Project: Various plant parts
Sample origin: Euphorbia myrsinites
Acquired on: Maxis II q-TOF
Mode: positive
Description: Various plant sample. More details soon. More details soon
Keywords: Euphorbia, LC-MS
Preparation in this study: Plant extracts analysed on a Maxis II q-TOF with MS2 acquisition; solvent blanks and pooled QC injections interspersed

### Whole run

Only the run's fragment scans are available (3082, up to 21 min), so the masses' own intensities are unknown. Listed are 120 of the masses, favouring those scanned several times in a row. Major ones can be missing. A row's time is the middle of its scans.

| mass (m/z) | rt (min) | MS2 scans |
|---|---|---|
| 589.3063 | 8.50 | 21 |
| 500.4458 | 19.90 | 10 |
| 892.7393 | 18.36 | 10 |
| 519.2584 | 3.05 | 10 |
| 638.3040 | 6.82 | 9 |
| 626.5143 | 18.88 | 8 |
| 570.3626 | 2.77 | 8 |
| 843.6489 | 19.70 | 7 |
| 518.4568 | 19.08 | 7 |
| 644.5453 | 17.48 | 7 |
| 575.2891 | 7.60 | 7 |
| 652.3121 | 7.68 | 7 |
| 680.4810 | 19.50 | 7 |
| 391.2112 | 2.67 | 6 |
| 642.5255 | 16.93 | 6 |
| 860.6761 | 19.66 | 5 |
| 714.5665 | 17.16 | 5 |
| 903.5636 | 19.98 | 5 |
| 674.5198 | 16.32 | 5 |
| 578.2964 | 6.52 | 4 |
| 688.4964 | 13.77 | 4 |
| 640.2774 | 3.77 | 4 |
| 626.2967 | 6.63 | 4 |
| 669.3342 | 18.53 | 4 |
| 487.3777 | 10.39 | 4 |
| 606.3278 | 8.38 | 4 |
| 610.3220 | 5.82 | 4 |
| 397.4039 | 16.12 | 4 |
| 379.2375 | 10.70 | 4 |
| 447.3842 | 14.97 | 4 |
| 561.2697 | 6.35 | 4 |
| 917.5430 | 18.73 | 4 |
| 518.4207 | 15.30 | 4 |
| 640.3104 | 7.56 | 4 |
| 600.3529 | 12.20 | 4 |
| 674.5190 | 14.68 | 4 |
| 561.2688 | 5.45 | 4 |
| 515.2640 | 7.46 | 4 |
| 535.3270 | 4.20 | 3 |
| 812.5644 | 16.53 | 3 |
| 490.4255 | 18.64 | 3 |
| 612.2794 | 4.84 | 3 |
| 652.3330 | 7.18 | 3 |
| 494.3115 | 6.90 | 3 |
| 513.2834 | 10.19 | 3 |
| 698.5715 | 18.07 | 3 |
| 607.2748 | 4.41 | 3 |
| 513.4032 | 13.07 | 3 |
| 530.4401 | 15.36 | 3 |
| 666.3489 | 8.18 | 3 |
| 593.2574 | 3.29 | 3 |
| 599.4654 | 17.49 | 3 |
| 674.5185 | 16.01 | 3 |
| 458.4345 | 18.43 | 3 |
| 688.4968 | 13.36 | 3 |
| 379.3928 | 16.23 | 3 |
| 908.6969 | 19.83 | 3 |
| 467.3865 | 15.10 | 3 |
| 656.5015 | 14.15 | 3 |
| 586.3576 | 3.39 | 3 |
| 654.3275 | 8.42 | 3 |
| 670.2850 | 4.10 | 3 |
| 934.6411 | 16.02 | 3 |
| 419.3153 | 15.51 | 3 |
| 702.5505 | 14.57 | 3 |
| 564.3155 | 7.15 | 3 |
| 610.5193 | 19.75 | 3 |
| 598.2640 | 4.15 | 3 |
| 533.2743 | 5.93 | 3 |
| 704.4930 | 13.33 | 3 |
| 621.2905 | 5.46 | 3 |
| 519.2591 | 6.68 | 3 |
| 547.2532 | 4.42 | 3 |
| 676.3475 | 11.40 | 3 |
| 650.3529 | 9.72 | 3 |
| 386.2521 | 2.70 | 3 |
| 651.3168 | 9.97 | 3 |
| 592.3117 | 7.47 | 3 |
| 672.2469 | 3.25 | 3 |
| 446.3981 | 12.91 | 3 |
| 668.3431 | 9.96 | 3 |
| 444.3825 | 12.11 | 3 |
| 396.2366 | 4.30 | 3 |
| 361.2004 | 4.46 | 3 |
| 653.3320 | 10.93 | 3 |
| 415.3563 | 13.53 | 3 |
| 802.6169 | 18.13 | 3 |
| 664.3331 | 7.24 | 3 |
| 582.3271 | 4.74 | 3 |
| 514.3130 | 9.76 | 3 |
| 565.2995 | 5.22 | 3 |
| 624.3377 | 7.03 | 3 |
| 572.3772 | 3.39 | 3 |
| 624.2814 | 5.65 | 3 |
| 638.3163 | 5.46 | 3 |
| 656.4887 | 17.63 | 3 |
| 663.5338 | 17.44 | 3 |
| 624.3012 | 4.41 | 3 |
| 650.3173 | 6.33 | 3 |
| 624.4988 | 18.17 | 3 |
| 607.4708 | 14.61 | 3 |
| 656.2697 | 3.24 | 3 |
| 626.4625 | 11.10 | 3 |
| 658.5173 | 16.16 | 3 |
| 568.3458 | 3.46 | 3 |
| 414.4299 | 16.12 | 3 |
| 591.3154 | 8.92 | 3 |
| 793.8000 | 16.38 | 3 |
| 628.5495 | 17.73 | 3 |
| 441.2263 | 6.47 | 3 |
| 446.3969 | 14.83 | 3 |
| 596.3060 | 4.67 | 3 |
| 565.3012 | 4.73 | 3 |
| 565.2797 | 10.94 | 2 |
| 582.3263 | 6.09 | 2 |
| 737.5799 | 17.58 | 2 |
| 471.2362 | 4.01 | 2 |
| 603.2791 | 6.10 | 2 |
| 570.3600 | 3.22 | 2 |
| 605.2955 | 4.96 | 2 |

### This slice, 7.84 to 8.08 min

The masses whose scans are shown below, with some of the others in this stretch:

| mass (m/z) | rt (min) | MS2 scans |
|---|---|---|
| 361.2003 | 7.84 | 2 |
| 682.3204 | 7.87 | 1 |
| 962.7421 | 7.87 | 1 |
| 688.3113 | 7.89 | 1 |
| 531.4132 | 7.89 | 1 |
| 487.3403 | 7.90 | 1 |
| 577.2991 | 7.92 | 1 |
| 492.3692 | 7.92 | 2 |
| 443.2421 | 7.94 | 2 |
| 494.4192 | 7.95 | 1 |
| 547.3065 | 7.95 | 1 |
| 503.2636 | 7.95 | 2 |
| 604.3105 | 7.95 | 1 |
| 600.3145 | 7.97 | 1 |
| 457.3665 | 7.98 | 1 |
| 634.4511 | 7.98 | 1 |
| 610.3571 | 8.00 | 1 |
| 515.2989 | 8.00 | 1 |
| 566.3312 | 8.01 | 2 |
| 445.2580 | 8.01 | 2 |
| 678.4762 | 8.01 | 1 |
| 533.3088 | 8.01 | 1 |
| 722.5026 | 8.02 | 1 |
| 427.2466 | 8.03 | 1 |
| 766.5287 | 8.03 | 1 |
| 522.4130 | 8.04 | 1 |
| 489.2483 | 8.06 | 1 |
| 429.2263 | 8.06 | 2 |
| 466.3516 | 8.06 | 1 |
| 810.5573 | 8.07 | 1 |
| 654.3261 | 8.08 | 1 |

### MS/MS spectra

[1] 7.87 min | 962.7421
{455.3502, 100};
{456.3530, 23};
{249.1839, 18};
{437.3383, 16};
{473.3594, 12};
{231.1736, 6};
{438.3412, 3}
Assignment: Ion formula probably C60H100NO8+. This ion alone may not settle the call. Estimated probability 0.72.
Fragment ions:
m/z 231.1736 C16H23O+
m/z 249.1839 C16H25O2+
m/z 437.3383 C30H45O2+
m/z 455.3502 C30H47O3+
m/z 473.3594 C30H49O4+

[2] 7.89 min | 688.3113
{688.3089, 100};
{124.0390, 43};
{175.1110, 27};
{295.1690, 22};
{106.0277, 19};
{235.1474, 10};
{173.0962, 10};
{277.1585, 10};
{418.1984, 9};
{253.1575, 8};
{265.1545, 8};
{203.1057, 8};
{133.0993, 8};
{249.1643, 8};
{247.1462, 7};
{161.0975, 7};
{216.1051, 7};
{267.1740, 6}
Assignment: Ion formula probably C39H46NO10+. Estimated probability 0.57.
Fragment ions:
m/z 106.0277 C6H4NO+
m/z 124.0390 C6H6NO2+
m/z 173.0962 C12H13O+
m/z 175.1110 C12H15O+
m/z 203.1057 C13H15O2+
m/z 235.1474 C18H19+
m/z 247.1462 C19H19+
m/z 253.1575 C18H21O+
m/z 267.1740 C19H23O+
m/z 277.1585 C20H21O+
m/z 295.1690 C20H23O2+
m/z 418.1984 C26H28NO4+
m/z 688.3089 C39H46NO10+ precursor

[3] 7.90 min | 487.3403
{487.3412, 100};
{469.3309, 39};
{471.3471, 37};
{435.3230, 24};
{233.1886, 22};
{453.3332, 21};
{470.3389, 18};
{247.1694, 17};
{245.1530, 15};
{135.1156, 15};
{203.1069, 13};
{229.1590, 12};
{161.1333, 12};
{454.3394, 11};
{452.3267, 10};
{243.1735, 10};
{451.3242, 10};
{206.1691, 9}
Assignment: The ion is C30H47O5+. Estimated probability 0.95.
Fragment ions:
m/z 135.1156 C10H15+
m/z 203.1069 C13H15O2+
m/z 229.1590 C16H21O+
m/z 233.1886 C16H25O+
m/z 243.1735 C17H23O+
m/z 245.1530 C16H21O2+
m/z 247.1694 C16H23O2+
m/z 452.3267 C30H44O3+•
m/z 469.3309 C30H45O4+
m/z 470.3389 C30H46O4+•
m/z 487.3412 C30H47O5+ precursor

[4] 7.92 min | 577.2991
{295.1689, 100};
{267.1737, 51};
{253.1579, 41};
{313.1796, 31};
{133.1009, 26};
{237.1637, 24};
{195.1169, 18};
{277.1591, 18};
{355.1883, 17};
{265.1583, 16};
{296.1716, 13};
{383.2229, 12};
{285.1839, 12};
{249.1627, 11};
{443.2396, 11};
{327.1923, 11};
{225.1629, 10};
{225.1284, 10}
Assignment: Ion formula probably C31H45O10+. Estimated probability 0.88.
Fragment ions:
m/z 195.1169 C15H15+
m/z 225.1629 C17H21+
m/z 237.1637 C18H21+
m/z 249.1627 C19H21+
m/z 253.1579 C18H21O+
m/z 265.1583 C19H21O+
m/z 267.1737 C19H23O+
m/z 277.1591 C20H21O+
m/z 285.1839 C19H25O2+
m/z 295.1689 C20H23O2+
m/z 313.1796 C20H25O3+
m/z 327.1923 C21H27O3+
m/z 355.1883 C22H27O4+
m/z 443.2396 C26H35O6+

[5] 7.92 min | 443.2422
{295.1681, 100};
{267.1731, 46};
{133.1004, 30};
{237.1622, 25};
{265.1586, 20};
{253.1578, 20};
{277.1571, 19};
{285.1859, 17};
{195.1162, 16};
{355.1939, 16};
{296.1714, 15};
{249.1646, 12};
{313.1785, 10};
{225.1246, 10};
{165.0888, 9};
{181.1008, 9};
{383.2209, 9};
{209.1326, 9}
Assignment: The ion is C26H35O6+. Estimated probability 0.91.
Fragment ions:
m/z 181.1008 C14H13+
m/z 195.1162 C15H15+
m/z 209.1326 C16H17+
m/z 237.1622 C18H21+
m/z 253.1578 C18H21O+
m/z 265.1586 C19H21O+
m/z 267.1731 C19H23O+
m/z 277.1571 C20H21O+
m/z 295.1681 C20H23O2+
m/z 313.1785 C20H25O3+
m/z 383.2209 C24H31O4+

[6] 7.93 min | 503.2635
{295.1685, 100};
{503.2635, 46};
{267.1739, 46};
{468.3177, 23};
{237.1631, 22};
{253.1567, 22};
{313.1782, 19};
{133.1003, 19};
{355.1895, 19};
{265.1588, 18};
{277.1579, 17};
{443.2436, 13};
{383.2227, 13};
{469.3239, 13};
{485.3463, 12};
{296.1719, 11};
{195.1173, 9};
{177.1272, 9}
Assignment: The ion is C28H39O8+. Estimated probability 0.97. Class: Prenol lipids.
Fragment ions:
m/z 177.1272 C12H17O+
m/z 237.1631 C18H21+
m/z 253.1567 C18H21O+
m/z 265.1588 C19H21O+
m/z 267.1739 C19H23O+
m/z 277.1579 C20H21O+
m/z 295.1685 C20H23O2+
m/z 313.1782 C20H25O3+
m/z 355.1895 C22H27O4+
m/z 503.2635 C28H39O8+ precursor

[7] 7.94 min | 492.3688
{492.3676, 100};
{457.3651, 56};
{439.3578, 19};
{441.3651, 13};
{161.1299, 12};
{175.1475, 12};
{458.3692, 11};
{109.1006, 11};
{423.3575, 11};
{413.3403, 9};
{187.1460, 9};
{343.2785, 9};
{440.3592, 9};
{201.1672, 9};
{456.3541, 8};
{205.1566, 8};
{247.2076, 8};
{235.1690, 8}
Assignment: Fragments with one fitting formula: 109.1006 C8H13+.

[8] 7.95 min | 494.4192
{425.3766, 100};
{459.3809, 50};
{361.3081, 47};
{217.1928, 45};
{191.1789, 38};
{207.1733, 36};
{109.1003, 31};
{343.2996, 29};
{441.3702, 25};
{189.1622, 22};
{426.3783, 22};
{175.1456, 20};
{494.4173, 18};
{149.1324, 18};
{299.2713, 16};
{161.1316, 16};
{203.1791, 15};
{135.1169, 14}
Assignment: C30H56NO4+; most likely C30H52O4 as [M+NH4]+. No structure assigned. Estimated probability 0.99. Class: Prenol lipids.
Fragment ions:
m/z 109.1003 C8H13+
m/z 135.1169 C10H15+
m/z 189.1622 C14H21+
m/z 191.1789 C14H23+
m/z 203.1791 C15H23+
m/z 207.1733 C14H23O+
m/z 217.1928 C16H25+
m/z 361.3081 C24H41O2+
m/z 441.3702 C30H49O2+
m/z 459.3809 C30H51O3+
m/z 494.4173 C30H56NO4+ precursor

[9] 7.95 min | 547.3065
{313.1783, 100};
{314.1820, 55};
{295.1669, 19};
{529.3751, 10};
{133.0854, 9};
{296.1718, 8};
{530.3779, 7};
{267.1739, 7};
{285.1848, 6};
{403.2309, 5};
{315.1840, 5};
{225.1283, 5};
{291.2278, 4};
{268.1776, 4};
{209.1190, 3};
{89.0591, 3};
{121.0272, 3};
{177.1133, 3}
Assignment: Ion formula probably C30H44NO8+. The selected precursor is its M+1 isotope peak. Estimated probability 0.73.

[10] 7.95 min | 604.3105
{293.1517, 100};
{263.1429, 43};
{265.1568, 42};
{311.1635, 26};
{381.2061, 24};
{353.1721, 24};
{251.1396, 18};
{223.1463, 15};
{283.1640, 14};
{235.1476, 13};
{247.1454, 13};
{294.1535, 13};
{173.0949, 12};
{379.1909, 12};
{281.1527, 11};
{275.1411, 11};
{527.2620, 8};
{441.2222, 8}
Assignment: Ion formula probably C32H46NO10+. Estimated probability 0.56.
Fragment ions:
m/z 173.0949 C12H13O+
m/z 223.1463 C17H19+
m/z 235.1476 C18H19+
m/z 263.1429 C19H19O+
m/z 265.1568 C19H21O+
m/z 275.1411 C20H19O+
m/z 281.1527 C19H21O2+
m/z 293.1517 C20H21O2+
m/z 311.1635 C20H23O3+
m/z 353.1721 C22H25O4+
m/z 381.2061 C24H29O4+
m/z 527.2620 C30H39O8+

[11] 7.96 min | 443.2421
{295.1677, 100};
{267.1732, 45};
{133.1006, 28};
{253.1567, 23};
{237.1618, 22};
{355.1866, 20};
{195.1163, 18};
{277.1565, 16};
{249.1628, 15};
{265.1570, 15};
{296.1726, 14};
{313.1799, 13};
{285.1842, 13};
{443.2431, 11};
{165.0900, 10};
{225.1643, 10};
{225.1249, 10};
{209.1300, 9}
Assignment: The ion is C26H35O6+. Estimated probability 0.91.
Fragment ions:
m/z 165.0900 C10H13O2+
m/z 195.1163 C15H15+
m/z 237.1618 C18H21+
m/z 249.1628 C19H21+
m/z 253.1567 C18H21O+
m/z 265.1570 C19H21O+
m/z 267.1732 C19H23O+
m/z 277.1565 C20H21O+
m/z 285.1842 C19H25O2+
m/z 295.1677 C20H23O2+
m/z 313.1799 C20H25O3+
m/z 355.1866 C22H27O4+
m/z 443.2431 C26H35O6+ precursor

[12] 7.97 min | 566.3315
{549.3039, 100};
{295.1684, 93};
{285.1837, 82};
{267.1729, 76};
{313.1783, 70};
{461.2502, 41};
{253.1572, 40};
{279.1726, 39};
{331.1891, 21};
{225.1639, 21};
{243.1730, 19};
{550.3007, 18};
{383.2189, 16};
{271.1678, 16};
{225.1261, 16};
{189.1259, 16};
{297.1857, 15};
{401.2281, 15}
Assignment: C30H48NO9+; most likely C30H44O9 as [M+NH4]+. No structure assigned. Estimated probability 0.93. Class: Prenol lipids.
Fragment ions:
m/z 189.1259 C13H17O+
m/z 225.1261 C16H17O+
m/z 225.1639 C17H21+
m/z 243.1730 C17H23O+
m/z 253.1572 C18H21O+
m/z 267.1729 C19H23O+
m/z 271.1678 C18H23O2+
m/z 279.1726 C20H23O+
m/z 285.1837 C19H25O2+
m/z 295.1684 C20H23O2+
m/z 313.1783 C20H25O3+
m/z 331.1891 C20H27O4+
m/z 401.2281 C24H33O5+
m/z 461.2502 C26H37O7+
m/z 549.3039 C30H45O9+
m/z 550.3007 C29H44NO9+

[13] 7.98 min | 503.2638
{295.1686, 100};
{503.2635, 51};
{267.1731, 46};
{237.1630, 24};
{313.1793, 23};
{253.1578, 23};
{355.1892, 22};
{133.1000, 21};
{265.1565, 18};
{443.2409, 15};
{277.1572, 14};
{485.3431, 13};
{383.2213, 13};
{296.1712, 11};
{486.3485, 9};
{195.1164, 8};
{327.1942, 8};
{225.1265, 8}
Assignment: The ion is C28H39O8+. Estimated probability 0.97. Class: Prenol lipids.
Fragment ions:
m/z 195.1164 C15H15+
m/z 225.1265 C16H17O+
m/z 237.1630 C18H21+
m/z 253.1578 C18H21O+
m/z 265.1565 C19H21O+
m/z 267.1731 C19H23O+
m/z 277.1572 C20H21O+
m/z 295.1686 C20H23O2+
m/z 313.1793 C20H25O3+
m/z 327.1942 C21H27O3+
m/z 355.1892 C22H27O4+
m/z 383.2213 C24H31O4+
m/z 443.2409 C26H35O6+
m/z 503.2635 C28H39O8+ precursor

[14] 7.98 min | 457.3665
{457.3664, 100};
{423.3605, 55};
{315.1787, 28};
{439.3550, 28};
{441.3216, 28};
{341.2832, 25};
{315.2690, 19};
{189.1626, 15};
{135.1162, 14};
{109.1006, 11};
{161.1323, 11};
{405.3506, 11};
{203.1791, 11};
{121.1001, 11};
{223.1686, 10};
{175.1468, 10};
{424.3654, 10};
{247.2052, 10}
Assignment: The ion is C30H49O3+. May be an in-source fragment. Estimated probability 1.00.
Fragment ions:
m/z 109.1006 C8H13+
m/z 135.1162 C10H15+
m/z 175.1468 C13H19+
m/z 189.1626 C14H21+
m/z 203.1791 C15H23+
m/z 223.1686 C14H23O2+
m/z 247.2052 C17H27O+
m/z 341.2832 C24H37O+
m/z 439.3550 C30H47O2+
m/z 457.3664 C30H49O3+ precursor

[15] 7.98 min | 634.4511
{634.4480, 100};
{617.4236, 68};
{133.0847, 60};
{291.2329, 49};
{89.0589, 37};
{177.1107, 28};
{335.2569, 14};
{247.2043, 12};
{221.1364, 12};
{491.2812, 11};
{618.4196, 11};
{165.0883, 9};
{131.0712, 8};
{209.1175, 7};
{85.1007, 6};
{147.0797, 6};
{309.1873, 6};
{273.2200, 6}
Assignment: Nonoxynol-9, CCCCCCCCCc1ccc(OCCOCCOCCOCCOCCOCCOCCOCCOCCO)cc1 or a close isomer (C33H60O10, [M+NH4]+). Estimated probability 0.99.
Fragment ions:
m/z 85.1007 C6H13+
m/z 89.0589 C4H9O2+
m/z 133.0847 C6H13O3+
m/z 147.0797 C10H11O+
m/z 177.1107 C8H17O4+
m/z 209.1175 C12H17O3+
m/z 221.1364 C10H21O5+
m/z 247.2043 C17H27O+
m/z 273.2200 C19H29O+
m/z 335.2569 C21H35O3+
m/z 491.2812 C24H43O10+
m/z 617.4236 C33H61O10+
m/z 618.4196 C32H60NO10+
m/z 634.4480 C33H64NO10+ precursor
Candidates for C33H60O10 [M+NH4]+, with the chance of each:
Nonoxynol-9, CCCCCCCCCc1ccc(OCCOCCOCCOCCOCCOCCOCCOCCOCCO)cc1 0.20
CCCCCCC(C)(C)c1ccc(OCCOCCOCCOCCOCCOCCOCCOCCOCCO)cc1 0.07
CCC(C)CC(C)(CC)c1ccc(OCCOCCOCCOCCOCCOCCOCCOCCOCCO)cc1 0.03
none of these 0.70

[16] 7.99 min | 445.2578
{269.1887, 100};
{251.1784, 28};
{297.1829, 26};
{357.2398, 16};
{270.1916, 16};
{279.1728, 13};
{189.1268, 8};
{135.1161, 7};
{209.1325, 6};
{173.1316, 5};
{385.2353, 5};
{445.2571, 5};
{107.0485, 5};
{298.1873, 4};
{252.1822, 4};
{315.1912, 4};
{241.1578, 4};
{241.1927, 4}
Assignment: C26H37O6+; most likely C26H36O6 as [M+H]+. No structure assigned. Estimated probability 0.85. Class: Prenol lipids.
Fragment ions:
m/z 107.0485 C7H7O+
m/z 135.1161 C10H15+
m/z 173.1316 C13H17+
m/z 189.1268 C13H17O+
m/z 209.1325 C16H17+
m/z 251.1784 C19H23+
m/z 269.1887 C19H25O+
m/z 279.1728 C20H23O+
m/z 297.1829 C20H25O2+
m/z 357.2398 C23H33O3+
m/z 385.2353 C24H33O4+
m/z 445.2571 C26H37O6+ precursor

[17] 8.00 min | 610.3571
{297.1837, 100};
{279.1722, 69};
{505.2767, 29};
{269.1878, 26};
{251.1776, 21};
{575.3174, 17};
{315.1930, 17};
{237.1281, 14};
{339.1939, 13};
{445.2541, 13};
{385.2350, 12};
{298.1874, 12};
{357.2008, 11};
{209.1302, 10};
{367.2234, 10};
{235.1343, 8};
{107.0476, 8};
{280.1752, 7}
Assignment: C32H52NO10+; most likely C32H48O10 as [M+NH4]+. No structure assigned. Estimated probability 0.79. Class: Prenol lipids.
Fragment ions:
m/z 251.1776 C19H23+
m/z 269.1878 C19H25O+
m/z 279.1722 C20H23O+
m/z 297.1837 C20H25O2+
m/z 315.1930 C20H27O3+
m/z 385.2350 C24H33O4+
m/z 445.2541 C26H37O6+
m/z 505.2767 C28H41O8+
m/z 575.3174 C32H47O9+

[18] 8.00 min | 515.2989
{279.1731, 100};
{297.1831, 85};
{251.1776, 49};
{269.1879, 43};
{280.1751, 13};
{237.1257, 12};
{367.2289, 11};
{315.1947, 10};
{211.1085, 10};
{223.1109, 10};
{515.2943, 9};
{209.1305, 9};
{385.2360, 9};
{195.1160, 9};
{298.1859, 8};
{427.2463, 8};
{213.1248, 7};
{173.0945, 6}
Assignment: The ion is C30H43O7+. Estimated probability 0.99. Class: Prenol lipids.
Fragment ions:
m/z 173.0945 C12H13O+
m/z 195.1160 C15H15+
m/z 209.1305 C16H17+
m/z 223.1109 C16H15O+
m/z 237.1257 C17H17O+
m/z 251.1776 C19H23+
m/z 269.1879 C19H25O+
m/z 279.1731 C20H23O+
m/z 297.1831 C20H25O2+
m/z 315.1947 C20H27O3+
m/z 385.2360 C24H33O4+
m/z 427.2463 C26H35O5+
m/z 515.2943 C30H43O7+ precursor

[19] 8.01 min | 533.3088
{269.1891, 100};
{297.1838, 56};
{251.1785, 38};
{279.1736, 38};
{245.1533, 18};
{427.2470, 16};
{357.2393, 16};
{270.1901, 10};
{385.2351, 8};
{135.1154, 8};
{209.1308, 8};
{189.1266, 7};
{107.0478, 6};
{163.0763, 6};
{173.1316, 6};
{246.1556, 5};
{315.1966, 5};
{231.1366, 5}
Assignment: C30H45O8+; most likely C30H44O8 as [M+H]+. No structure assigned. Estimated probability 0.91. Class: Prenol lipids.
Fragment ions:
m/z 107.0478 C7H7O+
m/z 135.1154 C10H15+
m/z 173.1316 C13H17+
m/z 189.1266 C13H17O+
m/z 209.1308 C16H17+
m/z 231.1366 C15H19O2+
m/z 245.1533 C16H21O2+
m/z 251.1785 C19H23+
m/z 269.1891 C19H25O+
m/z 279.1736 C20H23O+
m/z 297.1838 C20H25O2+
m/z 357.2393 C23H33O3+
m/z 385.2351 C24H33O4+
m/z 427.2470 C26H35O5+

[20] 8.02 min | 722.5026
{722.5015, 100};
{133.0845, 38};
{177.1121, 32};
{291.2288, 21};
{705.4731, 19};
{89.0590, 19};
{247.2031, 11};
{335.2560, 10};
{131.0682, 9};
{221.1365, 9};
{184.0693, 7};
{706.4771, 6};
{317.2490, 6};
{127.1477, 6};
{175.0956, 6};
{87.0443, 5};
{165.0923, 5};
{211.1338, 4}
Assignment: [M+NH4]+ of C37H68O12; a weak lead is CCCCCCCCCc1ccc(OCCOCCOCCOCCOCCOCCOCCOCCOCCOCCOCCO)cc1 or something close to it. Estimated probability 0.52. Class: Phenol ethers.
Fragment ions:
m/z 87.0443 C4H7O2+
m/z 89.0590 C4H9O2+
m/z 127.1477 C9H19+
m/z 133.0845 C6H13O3+
m/z 175.0956 C8H15O4+
m/z 177.1121 C8H17O4+
m/z 211.1338 C15H17N+•
m/z 221.1365 C10H21O5+
m/z 247.2031 C17H27O+
m/z 291.2288 C19H31O2+
m/z 335.2560 C21H35O3+
m/z 705.4731 C37H69O12+
m/z 722.5015 C37H72NO12+ precursor
Candidates for C37H68O12 [M+NH4]+, with the chance of each:
CCCCCCCCCc1ccc(OCCOCCOCCOCCOCCOCCOCCOCCOCCOCCOCCO)cc1 0.39
CCCCCCC(C)(C)c1ccc(OCCOCCOCCOCCOCCOCCOCCOCCOCCOCCOCCO)cc1 0.05
CCC(C)CCC(CC)c1ccc(OCCOCCOCCOCCOCCOCCOCCOCCOCCOCCOCCO)cc1 0.05
CCCCCC(C)(CC)c1ccc(OCCOCCOCCOCCOCCOCCOCCOCCOCCOCCOCCO)cc1 0.04
none of these 0.47

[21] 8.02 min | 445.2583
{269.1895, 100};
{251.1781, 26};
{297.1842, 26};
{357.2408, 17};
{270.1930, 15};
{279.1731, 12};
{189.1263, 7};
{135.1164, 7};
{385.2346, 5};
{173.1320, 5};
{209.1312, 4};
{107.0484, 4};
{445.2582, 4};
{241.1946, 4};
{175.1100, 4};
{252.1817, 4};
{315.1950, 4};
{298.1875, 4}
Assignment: C26H37O6+; most likely C26H36O6 as [M+H]+. No structure assigned. Estimated probability 0.85. Class: Prenol lipids.
Fragment ions:
m/z 107.0484 C7H7O+
m/z 135.1164 C10H15+
m/z 173.1320 C13H17+
m/z 189.1263 C13H17O+
m/z 209.1312 C16H17+
m/z 251.1781 C19H23+
m/z 269.1895 C19H25O+
m/z 279.1731 C20H23O+
m/z 297.1842 C20H25O2+
m/z 357.2408 C23H33O3+
m/z 385.2346 C24H33O4+
m/z 445.2582 C26H37O6+ precursor

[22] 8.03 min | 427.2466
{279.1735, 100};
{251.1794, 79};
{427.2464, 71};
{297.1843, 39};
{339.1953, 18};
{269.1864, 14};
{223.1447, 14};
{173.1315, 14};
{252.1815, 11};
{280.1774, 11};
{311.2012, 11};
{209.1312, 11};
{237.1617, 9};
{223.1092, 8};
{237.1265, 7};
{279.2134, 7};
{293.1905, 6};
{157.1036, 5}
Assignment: Appears at about the same time as scan 16, and the two masses fit one molecule, C26H36O6, as [M+H]+ there and [M+H-H2O]+ here. The ion is then C26H35O5+.
Fragment ions:
m/z 173.1315 C13H17+
m/z 209.1312 C16H17+
m/z 237.1265 C17H17O+
m/z 237.1617 C18H21+
m/z 251.1794 C19H23+
m/z 279.1735 C20H23O+
m/z 297.1843 C20H25O2+
m/z 339.1953 C22H27O3+
m/z 427.2464 C26H35O5+ precursor

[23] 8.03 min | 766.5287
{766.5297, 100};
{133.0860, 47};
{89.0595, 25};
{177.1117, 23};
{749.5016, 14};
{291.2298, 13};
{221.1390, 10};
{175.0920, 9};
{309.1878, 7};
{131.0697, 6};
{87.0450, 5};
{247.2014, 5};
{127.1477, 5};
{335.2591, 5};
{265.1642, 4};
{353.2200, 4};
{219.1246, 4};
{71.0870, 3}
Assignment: The ion is C39H76NO13+. Estimated probability 0.96.
Fragment ions:
m/z 89.0595 C4H9O2+
m/z 127.1477 C9H19+
m/z 131.0697 C6H11O3+
m/z 177.1117 C8H17O4+
m/z 221.1390 C13H19NO2+•
m/z 265.1642 C12H25O6+
m/z 291.2298 C19H31O2+
m/z 309.1878 C14H29O7+
m/z 749.5016 C39H73O13+
m/z 766.5297 C39H76NO13+ precursor

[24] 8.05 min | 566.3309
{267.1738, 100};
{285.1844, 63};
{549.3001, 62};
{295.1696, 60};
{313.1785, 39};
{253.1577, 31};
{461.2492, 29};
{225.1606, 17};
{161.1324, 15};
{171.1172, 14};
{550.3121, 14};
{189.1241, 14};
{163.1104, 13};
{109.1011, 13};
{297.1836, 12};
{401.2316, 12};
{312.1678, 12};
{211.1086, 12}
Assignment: C30H48NO9+; most likely C30H44O9 as [M+NH4]+. No structure assigned. Estimated probability 0.93. Class: Prenol lipids.
Fragment ions:
m/z 109.1011 C8H13+
m/z 163.1104 C11H15O+
m/z 253.1577 C18H21O+
m/z 267.1738 C19H23O+
m/z 285.1844 C19H25O2+
m/z 295.1696 C20H23O2+
m/z 297.1836 C20H25O2+
m/z 313.1785 C20H25O3+
m/z 401.2316 C24H33O5+
m/z 461.2492 C26H37O7+
m/z 549.3001 C30H45O9+
m/z 550.3121 C30H46O9+•

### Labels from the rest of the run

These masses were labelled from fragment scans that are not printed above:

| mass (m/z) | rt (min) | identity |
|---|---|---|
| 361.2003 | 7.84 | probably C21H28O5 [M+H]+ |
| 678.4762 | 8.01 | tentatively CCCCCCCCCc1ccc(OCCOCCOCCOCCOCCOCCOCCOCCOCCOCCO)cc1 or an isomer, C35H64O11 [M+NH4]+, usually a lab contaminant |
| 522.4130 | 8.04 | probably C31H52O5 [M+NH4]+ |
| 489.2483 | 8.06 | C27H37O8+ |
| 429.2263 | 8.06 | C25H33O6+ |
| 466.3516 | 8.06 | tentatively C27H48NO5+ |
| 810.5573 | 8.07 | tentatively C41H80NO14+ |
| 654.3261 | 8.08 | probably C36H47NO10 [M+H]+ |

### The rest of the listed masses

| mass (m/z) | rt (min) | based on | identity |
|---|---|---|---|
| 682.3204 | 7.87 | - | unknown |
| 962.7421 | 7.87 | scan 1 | tentatively C60H100NO8+ |
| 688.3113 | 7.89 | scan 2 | tentatively C39H46NO10+ |
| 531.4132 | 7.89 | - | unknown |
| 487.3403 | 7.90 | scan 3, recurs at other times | C30H47O5+ (perhaps background, or a peak's tail) |
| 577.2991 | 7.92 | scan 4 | tentatively C31H45O10+ |
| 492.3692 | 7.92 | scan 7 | unknown |
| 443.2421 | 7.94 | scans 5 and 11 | C26H35O6+ |
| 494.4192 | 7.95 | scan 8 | probably C30H52O4 [M+NH4]+ |
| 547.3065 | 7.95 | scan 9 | perhaps an isotope peak of C30H44NO8+ |
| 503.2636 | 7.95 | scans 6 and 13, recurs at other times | C28H39O8+ (perhaps background, or a peak's tail) |
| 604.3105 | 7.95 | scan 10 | tentatively C32H46NO10+ |
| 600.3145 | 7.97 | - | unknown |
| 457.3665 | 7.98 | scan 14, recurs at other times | C30H49O3+ (perhaps background, or a peak's tail) |
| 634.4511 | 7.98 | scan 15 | Nonoxynol-9 or an isomer, C33H60O10 [M+NH4]+, usually a lab contaminant |
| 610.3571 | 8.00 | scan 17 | probably C32H48O10 [M+NH4]+ |
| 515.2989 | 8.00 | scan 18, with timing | probably [M+H-H2O]+ of the molecule that gives 533.3088 (C30H44O8) |
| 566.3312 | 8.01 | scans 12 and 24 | probably C30H44O9 [M+NH4]+ |
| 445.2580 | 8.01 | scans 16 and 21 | probably C26H36O6 [M+H]+ |
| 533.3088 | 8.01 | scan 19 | probably C30H44O8 [M+H]+ |
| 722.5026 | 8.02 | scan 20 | tentatively CCCCCCCCCc1ccc(OCCOCCOCCOCCOCCOCCOCCOCCOCCOCCOCCO)cc1 or an isomer, C37H68O12 [M+NH4]+, usually a lab contaminant |
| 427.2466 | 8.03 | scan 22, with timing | probably [M+H-H2O]+ of the molecule that gives 445.2580 (C26H36O6) |
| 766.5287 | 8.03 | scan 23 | C39H76NO13+ |

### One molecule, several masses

- At 8.01 min, 2 masses probably come from one molecule, C26H36O6: 445.2580 [M+H]+ and 427.2466 [M+H-H2O]+.
- At 8.01 min, 2 masses probably come from one molecule, C30H44O8: 533.3088 [M+H]+ and 515.2989 [M+H-H2O]+.